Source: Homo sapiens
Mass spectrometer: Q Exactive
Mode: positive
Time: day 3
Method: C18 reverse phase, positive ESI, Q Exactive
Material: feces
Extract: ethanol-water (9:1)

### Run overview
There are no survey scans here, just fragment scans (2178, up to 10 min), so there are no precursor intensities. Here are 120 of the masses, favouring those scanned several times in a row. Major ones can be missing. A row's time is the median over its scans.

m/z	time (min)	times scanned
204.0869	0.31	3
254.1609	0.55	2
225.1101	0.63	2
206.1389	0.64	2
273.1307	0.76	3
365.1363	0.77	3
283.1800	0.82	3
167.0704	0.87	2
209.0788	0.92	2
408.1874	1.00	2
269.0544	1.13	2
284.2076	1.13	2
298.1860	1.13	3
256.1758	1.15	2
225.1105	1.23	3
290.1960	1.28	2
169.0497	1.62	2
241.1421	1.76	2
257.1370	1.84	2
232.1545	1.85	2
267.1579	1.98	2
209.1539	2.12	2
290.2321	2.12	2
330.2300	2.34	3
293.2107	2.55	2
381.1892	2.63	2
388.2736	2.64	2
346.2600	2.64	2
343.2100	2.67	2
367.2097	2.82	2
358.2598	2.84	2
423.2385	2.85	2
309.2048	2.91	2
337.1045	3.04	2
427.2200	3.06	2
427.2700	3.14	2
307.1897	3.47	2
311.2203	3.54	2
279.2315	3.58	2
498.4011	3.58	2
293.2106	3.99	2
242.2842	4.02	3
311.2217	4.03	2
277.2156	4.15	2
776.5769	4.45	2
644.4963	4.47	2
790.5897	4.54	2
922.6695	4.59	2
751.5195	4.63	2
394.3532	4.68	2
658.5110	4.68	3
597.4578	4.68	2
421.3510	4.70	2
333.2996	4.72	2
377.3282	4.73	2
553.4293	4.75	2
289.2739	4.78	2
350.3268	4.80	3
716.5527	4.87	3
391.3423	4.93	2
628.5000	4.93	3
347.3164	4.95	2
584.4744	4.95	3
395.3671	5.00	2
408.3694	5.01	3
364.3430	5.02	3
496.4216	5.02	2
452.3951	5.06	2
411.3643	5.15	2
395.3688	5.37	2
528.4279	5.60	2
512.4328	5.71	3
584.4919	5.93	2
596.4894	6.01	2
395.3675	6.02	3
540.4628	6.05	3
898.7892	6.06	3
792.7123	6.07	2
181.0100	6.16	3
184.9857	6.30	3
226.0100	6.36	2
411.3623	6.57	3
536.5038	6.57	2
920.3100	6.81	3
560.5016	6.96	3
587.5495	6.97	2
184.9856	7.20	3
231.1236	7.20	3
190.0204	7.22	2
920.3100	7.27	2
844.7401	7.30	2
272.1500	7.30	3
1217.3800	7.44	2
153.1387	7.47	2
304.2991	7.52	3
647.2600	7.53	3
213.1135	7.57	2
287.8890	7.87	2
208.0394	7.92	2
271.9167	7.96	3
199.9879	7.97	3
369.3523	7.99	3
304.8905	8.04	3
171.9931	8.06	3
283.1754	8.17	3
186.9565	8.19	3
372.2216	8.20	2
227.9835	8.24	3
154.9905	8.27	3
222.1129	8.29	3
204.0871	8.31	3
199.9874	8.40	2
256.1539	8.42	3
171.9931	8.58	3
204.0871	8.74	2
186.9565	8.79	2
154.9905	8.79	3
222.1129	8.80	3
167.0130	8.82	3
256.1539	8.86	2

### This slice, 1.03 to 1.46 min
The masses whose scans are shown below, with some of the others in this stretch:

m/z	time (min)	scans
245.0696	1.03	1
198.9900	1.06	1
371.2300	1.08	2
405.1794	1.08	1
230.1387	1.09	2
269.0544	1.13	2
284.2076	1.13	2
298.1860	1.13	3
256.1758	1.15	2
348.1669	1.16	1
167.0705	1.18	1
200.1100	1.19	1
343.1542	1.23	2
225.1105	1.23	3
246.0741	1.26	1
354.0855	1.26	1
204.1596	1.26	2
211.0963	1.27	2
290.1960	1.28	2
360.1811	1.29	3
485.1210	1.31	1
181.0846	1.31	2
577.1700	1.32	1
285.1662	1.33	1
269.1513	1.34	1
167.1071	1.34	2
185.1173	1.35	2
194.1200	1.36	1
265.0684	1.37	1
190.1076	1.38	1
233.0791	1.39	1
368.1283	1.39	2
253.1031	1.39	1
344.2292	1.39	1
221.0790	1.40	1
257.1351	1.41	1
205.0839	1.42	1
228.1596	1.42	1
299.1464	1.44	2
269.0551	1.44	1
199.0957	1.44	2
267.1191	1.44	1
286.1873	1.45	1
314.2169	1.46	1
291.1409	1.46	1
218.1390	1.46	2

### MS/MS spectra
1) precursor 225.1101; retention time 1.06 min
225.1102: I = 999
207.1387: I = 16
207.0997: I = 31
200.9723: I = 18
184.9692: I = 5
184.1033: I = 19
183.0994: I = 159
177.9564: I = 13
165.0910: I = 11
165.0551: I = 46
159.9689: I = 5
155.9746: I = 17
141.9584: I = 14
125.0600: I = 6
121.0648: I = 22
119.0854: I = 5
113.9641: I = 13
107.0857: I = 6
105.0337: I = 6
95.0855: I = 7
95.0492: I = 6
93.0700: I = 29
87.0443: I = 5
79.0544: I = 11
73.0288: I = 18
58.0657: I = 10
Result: Ion C10H18NaO4+, likely [M+Na]+ of C10H18O4; structure open. This scan alone may not settle the call. Confidence 0.78.
Peak formulas, by exact mass: m/z 73.0288 C3H5O2+ | m/z 79.0544 C6H7+ | m/z 93.0700 C7H9+ | m/z 95.0855 C7H11+ | m/z 121.0648 C8H9O+ | m/z 165.0910 C10H13O2+ | m/z 183.0994 C8H16NaO3+ (C2H2O lost) | m/z 207.0997 C10H16NaO3+ (H2O lost) | m/z 225.1102 C10H18NaO4+ (precursor)

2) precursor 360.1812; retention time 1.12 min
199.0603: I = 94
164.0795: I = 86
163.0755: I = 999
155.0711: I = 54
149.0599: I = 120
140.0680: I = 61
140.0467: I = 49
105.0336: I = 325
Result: Tentatively Di(propylene glycol) dibenzoate, CC(COCC(C)OC(=O)c1ccccc1)OC(=O)c1ccccc1 (C20H22O5, [M+NH4]+). Confidence 0.61. Class: Benzene and substituted derivatives.
Peak formulas, by exact mass: m/z 105.0336 C7H5O+ | m/z 149.0599 C9H9O2+ | m/z 155.0711 C8H11O3+ | m/z 163.0755 C10H11O2+ | m/z 199.0603 C9H11O5+
Candidates for C20H22O5 [M+NH4]+, with the chance of each: Di(propylene glycol) dibenzoate, CC(COCC(C)OC(=O)c1ccccc1)OC(=O)c1ccccc1 0.61 | 2-(2-benzoyloxypropoxy)propyl benzoate, CC(COC(=O)c1ccccc1)OCC(C)OC(=O)c1ccccc1 0.14 | 2-(1-benzoyloxypropan-2-yloxy)propyl benzoate, CC(COC(=O)c1ccccc1)OC(C)COC(=O)c1ccccc1 0.06 | 3-(3-benzoyloxypropoxy)propyl benzoate, O=C(OCCCOCCCOC(=O)c1ccccc1)c1ccccc1 0.04 | not listed 0.15

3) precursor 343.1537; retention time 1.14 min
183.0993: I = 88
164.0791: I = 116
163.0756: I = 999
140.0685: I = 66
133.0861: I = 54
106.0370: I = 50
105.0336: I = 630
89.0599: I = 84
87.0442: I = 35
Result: Tentatively Di(propylene glycol) dibenzoate, CC(COCC(C)OC(=O)c1ccccc1)OC(=O)c1ccccc1 (C20H22O5, [M+H]+). Confidence 0.60. Class: Benzene and substituted derivatives.
Peak formulas, by exact mass: m/z 105.0336 C7H5O+ | m/z 163.0756 C10H11O2+
Candidates for C20H22O5 [M+H]+, with the chance of each: Di(propylene glycol) dibenzoate, CC(COCC(C)OC(=O)c1ccccc1)OC(=O)c1ccccc1 0.60 | 2-(2-benzoyloxypropoxy)propyl benzoate, CC(COC(=O)c1ccccc1)OCC(C)OC(=O)c1ccccc1 0.11 | 3-(3-benzoyloxypropoxy)propyl benzoate, O=C(OCCCOCCCOC(=O)c1ccccc1)c1ccccc1 0.10 | 2-(1-benzoyloxypropan-2-yloxy)propyl benzoate, CC(COC(=O)c1ccccc1)OC(C)COC(=O)c1ccccc1 0.09 | not listed 0.10

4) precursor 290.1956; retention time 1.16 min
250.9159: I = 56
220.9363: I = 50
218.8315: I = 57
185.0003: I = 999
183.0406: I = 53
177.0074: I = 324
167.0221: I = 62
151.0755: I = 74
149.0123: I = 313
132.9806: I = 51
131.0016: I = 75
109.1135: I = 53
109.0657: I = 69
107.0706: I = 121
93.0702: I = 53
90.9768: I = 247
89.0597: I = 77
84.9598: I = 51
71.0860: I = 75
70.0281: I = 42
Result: Tentative composition C14H28NO5+. This scan alone may not settle the call. Much of the strong signal is not assigned to this ion.

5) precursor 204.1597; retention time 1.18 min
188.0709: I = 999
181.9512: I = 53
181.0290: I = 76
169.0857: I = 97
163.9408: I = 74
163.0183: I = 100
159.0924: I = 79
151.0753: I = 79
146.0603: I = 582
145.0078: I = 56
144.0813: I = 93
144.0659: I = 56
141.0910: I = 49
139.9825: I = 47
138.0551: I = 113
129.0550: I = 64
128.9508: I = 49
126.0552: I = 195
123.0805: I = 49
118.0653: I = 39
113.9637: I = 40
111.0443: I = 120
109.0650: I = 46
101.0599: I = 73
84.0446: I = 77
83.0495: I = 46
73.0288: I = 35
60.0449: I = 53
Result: Tentative composition C10H22NO3+. This scan alone may not settle the call. Much of the strong signal is not assigned to this ion.

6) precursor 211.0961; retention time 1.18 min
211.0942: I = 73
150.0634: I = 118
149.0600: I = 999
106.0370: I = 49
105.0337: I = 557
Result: Tentatively 2-(2-Hydroxyethoxy)ethyl benzoate, O=C(OCCOCCO)c1ccccc1 or a related isomer (C11H14O4, [M+H]+). Confidence 0.52. Class: Benzene and substituted derivatives.
Peak formulas, by exact mass: m/z 105.0337 C7H5O+ | m/z 149.0600 C9H9O2+ (C2H6O2 lost)
Candidates for C11H14O4 [M+H]+, with the chance of each: 2-(2-Hydroxyethoxy)ethyl benzoate, O=C(OCCOCCO)c1ccccc1 0.44 | not listed 0.56

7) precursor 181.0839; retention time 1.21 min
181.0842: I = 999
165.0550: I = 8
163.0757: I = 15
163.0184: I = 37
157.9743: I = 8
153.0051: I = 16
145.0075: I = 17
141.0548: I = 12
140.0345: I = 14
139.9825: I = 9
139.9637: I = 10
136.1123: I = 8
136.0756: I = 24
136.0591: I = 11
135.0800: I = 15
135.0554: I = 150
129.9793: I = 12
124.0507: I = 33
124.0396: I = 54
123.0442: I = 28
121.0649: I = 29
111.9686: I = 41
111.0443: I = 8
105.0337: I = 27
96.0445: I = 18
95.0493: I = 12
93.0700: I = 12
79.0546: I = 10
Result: Tentative composition C8H14NaO3+. This scan alone may not settle the call.

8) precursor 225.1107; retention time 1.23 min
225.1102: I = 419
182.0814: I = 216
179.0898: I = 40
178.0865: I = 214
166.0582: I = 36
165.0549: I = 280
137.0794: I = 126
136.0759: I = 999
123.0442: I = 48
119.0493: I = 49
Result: Composition C10H18NaO4+; not identified further. This scan alone may not settle the call. Much of the strong signal is not assigned to this ion.

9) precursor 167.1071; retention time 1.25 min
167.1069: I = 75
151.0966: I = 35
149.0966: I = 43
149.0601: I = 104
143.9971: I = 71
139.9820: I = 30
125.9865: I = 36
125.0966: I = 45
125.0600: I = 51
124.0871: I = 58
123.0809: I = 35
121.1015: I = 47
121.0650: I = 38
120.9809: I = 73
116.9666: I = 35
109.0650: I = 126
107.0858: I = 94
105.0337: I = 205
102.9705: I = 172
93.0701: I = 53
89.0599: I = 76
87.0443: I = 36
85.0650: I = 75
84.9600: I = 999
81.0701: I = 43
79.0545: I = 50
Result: Ion C10H15O2+, likely [M+H]+ of C10H14O2; structure open. Much of the strong signal is not assigned to this ion.

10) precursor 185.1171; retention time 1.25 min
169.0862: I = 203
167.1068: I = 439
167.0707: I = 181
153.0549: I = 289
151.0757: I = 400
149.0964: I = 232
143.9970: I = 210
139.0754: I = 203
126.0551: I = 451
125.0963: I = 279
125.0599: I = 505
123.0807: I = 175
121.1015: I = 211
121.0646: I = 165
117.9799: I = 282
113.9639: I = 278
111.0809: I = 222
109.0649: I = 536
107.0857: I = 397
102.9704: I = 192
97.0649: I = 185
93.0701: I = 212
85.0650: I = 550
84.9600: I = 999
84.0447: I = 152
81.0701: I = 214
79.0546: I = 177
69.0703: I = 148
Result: Ion C10H17O3+, likely [M+H]+ of C10H16O3; structure open. Confidence 0.82.
Peak formulas, by exact mass: m/z 69.0703 C5H9+ | m/z 79.0546 C6H7+ | m/z 81.0701 C6H9+ | m/z 85.0650 C5H9O+ | m/z 93.0701 C7H9+ (C3H8O3 lost) | m/z 97.0649 C6H9O+ (C4H8O2 lost) | m/z 107.0857 C8H11+ (C2H6O3 lost) | m/z 109.0649 C7H9O+ (C3H8O2 lost) | m/z 111.0809 C7H11O+ (C3H6O2 lost) | m/z 121.0646 C8H9O+ | m/z 121.1015 C9H13+ (CH2O2 + H2O lost) | m/z 123.0807 C8H11O+ (C2H6O2 lost) | m/z 125.0599 C7H9O2+ (C3H8O lost) | m/z 125.0963 C8H13O+ (C2H4O2 lost) | m/z 139.0754 C8H11O2+ (C2H6O lost) | m/z 149.0964 C10H13O+ (2 H2O lost) | m/z 151.0757 C9H11O2+ | m/z 167.1068 C10H15O2+ (H2O lost) | m/z 169.0862 C9H13O3+ (CH4 lost)

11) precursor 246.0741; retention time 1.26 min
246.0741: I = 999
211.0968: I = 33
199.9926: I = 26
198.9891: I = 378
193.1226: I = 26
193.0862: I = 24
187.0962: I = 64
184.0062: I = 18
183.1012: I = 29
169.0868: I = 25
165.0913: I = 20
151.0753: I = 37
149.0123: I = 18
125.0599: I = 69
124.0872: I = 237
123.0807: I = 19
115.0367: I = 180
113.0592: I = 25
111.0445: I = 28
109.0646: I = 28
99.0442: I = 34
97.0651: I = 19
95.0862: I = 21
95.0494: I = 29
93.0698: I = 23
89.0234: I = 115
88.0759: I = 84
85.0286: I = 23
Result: Tentative composition C11H13NNaO4+. This scan alone may not settle the call.

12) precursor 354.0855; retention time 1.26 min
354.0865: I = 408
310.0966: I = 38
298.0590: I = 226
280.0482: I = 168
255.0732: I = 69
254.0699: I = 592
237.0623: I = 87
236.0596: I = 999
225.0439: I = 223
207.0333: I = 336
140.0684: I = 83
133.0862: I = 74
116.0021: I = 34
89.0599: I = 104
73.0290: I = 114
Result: Precursor loses C5H7NO3 to 225.0439. Low-mass fragments fit 89.0599 C4H9O2+, 73.0290 C3H5O2+. No confident formula. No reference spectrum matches.

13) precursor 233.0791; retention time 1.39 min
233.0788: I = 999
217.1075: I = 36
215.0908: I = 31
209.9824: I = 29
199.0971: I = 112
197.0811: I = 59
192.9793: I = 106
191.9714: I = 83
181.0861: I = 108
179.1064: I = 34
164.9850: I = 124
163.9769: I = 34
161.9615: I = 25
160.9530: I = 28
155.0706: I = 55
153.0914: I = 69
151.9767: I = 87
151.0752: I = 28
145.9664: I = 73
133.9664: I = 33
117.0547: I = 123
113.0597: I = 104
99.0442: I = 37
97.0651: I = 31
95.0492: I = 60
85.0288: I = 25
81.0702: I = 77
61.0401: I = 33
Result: Tentative composition C11H14NaO4+. This scan alone may not settle the call.

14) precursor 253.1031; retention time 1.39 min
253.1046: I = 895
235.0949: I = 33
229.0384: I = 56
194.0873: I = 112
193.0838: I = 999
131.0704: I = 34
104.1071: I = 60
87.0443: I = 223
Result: Ion C11H18NaO5+, likely [M+Na]+ of C11H18O5; structure open. This scan alone may not settle the call. Confidence 0.71.
Peak formulas, by exact mass: m/z 87.0443 C4H7O2+ | m/z 193.0838 C9H14NaO3+ (C2H4O2 lost) | m/z 253.1046 C11H18NaO5+ (precursor)

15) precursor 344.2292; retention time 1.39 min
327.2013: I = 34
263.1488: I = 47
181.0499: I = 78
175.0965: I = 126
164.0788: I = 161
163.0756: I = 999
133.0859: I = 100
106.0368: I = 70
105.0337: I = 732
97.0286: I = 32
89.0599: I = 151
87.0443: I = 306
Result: [M+NH4]+ of C14H30O8, probably heptaethylene glycol, OCCOCCOCCOCCOCCOCCOCCO. Confidence 0.73. Class: Organooxygen compounds.
Peak formulas, by exact mass: m/z 87.0443 C4H7O2+ | m/z 89.0599 C4H9O2+ | m/z 105.0337 C7H5O+ | m/z 133.0859 C6H13O3+ | m/z 163.0756 C10H11O2+ | m/z 175.0965 C8H15O4+ | m/z 263.1488 C12H23O6+
Candidates for C14H30O8 [M+NH4]+, with the chance of each: heptaethylene glycol, OCCOCCOCCOCCOCCOCCOCCO 0.73 | not listed 0.27

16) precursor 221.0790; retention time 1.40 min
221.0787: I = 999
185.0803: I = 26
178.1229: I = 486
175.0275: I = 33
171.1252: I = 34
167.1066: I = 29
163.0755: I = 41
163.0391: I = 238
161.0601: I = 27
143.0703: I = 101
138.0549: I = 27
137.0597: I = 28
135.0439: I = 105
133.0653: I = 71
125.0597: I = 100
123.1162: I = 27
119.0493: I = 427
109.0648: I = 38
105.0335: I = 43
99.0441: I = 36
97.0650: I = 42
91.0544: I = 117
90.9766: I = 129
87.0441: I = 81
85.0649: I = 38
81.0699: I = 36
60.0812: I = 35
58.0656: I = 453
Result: Ion C10H14NaO4+, likely [M+Na]+ of C10H14O4; structure open.

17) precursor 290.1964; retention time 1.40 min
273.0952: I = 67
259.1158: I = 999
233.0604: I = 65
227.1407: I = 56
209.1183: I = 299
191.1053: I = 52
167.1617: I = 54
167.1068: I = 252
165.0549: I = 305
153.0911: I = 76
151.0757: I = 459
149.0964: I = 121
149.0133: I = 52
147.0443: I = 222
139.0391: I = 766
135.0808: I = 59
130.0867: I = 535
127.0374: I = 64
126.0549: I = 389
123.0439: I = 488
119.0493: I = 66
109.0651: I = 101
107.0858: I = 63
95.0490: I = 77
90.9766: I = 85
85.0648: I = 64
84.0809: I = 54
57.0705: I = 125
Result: Tentative composition C14H28NO5+. This scan alone may not settle the call. Confidence 0.75.
Peak formulas, by exact mass: m/z 57.0705 C4H9+ | m/z 84.0809 C5H10N+ | m/z 85.0648 C5H9O+ | m/z 95.0490 C6H7O+ | m/z 107.0858 C8H11+ | m/z 109.0651 C7H9O+ | m/z 119.0493 C8H7O+ | m/z 123.0439 C7H7O2+ | m/z 126.0549 C6H8NO2+ | m/z 130.0867 C6H12NO2+ | m/z 135.0808 C9H11O+ | m/z 139.0391 C7H7O3+ | m/z 147.0443 C9H7O2+ | m/z 149.0964 C10H13O+ | m/z 151.0757 C9H11O2+ | m/z 153.0911 C9H13O2+ | m/z 209.1183 C12H17O3+

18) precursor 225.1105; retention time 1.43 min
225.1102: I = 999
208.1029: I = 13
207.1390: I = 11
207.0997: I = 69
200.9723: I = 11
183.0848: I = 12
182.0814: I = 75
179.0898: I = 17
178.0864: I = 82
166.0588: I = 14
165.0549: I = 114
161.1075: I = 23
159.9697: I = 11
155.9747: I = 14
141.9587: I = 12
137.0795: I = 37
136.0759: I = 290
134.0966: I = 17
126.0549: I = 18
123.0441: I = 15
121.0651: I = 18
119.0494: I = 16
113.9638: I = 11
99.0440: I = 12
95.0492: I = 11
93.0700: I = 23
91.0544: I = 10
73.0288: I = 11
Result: Tentative composition C10H18NaO4+. This scan alone may not settle the call.

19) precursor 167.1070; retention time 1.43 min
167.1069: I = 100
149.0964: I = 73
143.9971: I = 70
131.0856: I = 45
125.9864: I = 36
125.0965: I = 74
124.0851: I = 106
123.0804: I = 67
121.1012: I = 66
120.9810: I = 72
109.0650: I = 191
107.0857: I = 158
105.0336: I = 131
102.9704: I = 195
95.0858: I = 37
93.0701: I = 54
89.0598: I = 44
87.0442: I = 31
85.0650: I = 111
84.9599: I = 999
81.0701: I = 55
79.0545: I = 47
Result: Comes out with scan 10, and together they fit one molecule, C10H16O3, as [M+H]+ there and [M+H-H2O]+ here. So this ion is probably C10H15O2+.

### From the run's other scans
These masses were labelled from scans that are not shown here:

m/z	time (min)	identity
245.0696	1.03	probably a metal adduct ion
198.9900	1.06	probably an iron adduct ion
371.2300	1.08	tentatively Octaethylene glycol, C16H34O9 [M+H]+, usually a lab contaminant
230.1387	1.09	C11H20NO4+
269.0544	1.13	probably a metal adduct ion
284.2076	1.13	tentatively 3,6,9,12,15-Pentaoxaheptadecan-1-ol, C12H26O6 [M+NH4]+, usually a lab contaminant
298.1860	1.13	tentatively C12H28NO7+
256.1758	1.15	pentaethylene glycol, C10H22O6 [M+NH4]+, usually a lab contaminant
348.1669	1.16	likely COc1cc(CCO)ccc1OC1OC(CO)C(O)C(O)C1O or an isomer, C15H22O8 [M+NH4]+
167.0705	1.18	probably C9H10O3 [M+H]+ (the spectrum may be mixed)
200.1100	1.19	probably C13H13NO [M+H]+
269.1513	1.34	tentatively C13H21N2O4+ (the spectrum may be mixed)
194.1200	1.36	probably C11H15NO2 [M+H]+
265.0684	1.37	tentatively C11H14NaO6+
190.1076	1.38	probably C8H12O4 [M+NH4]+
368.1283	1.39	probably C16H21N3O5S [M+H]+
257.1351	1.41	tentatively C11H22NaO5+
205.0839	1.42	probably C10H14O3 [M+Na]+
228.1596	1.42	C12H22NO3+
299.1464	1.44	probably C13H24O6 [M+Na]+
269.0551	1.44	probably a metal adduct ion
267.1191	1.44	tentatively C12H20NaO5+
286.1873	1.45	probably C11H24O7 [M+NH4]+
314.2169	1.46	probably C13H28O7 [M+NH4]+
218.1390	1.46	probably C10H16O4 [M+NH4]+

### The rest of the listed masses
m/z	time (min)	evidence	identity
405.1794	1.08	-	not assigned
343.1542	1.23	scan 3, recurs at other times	tentatively Di(propylene glycol) dibenzoate, C20H22O5 [M+H]+, usually a lab contaminant (perhaps background, or a peak's tail)
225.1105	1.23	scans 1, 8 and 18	probably C10H18O4 [M+Na]+
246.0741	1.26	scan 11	tentatively C11H13NNaO4+
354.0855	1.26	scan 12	not assigned
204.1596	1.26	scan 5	tentatively C10H22NO3+ (the spectrum may be mixed)
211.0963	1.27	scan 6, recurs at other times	tentatively 2-(2-Hydroxyethoxy)ethyl benzoate or an isomer, C11H14O4 [M+H]+, usually a lab contaminant (perhaps background, or a peak's tail)
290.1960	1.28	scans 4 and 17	tentatively C14H28NO5+ (the spectrum may be mixed)
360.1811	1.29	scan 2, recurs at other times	tentatively Di(propylene glycol) dibenzoate, C20H22O5 [M+NH4]+, usually a lab contaminant (perhaps background, or a peak's tail)
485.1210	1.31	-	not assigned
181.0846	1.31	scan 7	tentatively C8H14NaO3+
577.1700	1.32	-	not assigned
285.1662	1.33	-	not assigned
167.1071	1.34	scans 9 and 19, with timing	probably [M+H-H2O]+ of the molecule that gives 185.1173 (C10H16O3)
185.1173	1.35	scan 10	probably C10H16O3 [M+H]+
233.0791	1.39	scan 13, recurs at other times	tentatively C11H14NaO4+ (perhaps background, or a peak's tail)
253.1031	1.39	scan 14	probably C11H18O5 [M+Na]+
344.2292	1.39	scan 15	likely heptaethylene glycol, C14H30O8 [M+NH4]+, usually a lab contaminant
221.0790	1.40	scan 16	probably C10H14O4 [M+Na]+
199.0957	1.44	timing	probably [M+H]+ of the molecule that gives 221.0790 (C10H14O4)
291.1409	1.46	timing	probably [M+Na]+ of the molecule that gives 286.1873 (C11H24O7)

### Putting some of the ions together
- At 1.35 min, 2 masses probably come from one molecule, C10H16O3: 185.1173 [M+H]+ and 167.1071 [M+H-H2O]+.
- At 1.40 min, 2 masses probably come from one molecule, C10H14O4: 221.0790 [M+Na]+ and 199.0957 [M+H]+.
- At 1.45 min, 2 masses probably come from one molecule, C11H24O7: 286.1873 [M+NH4]+ and 291.1409 [M+Na]+.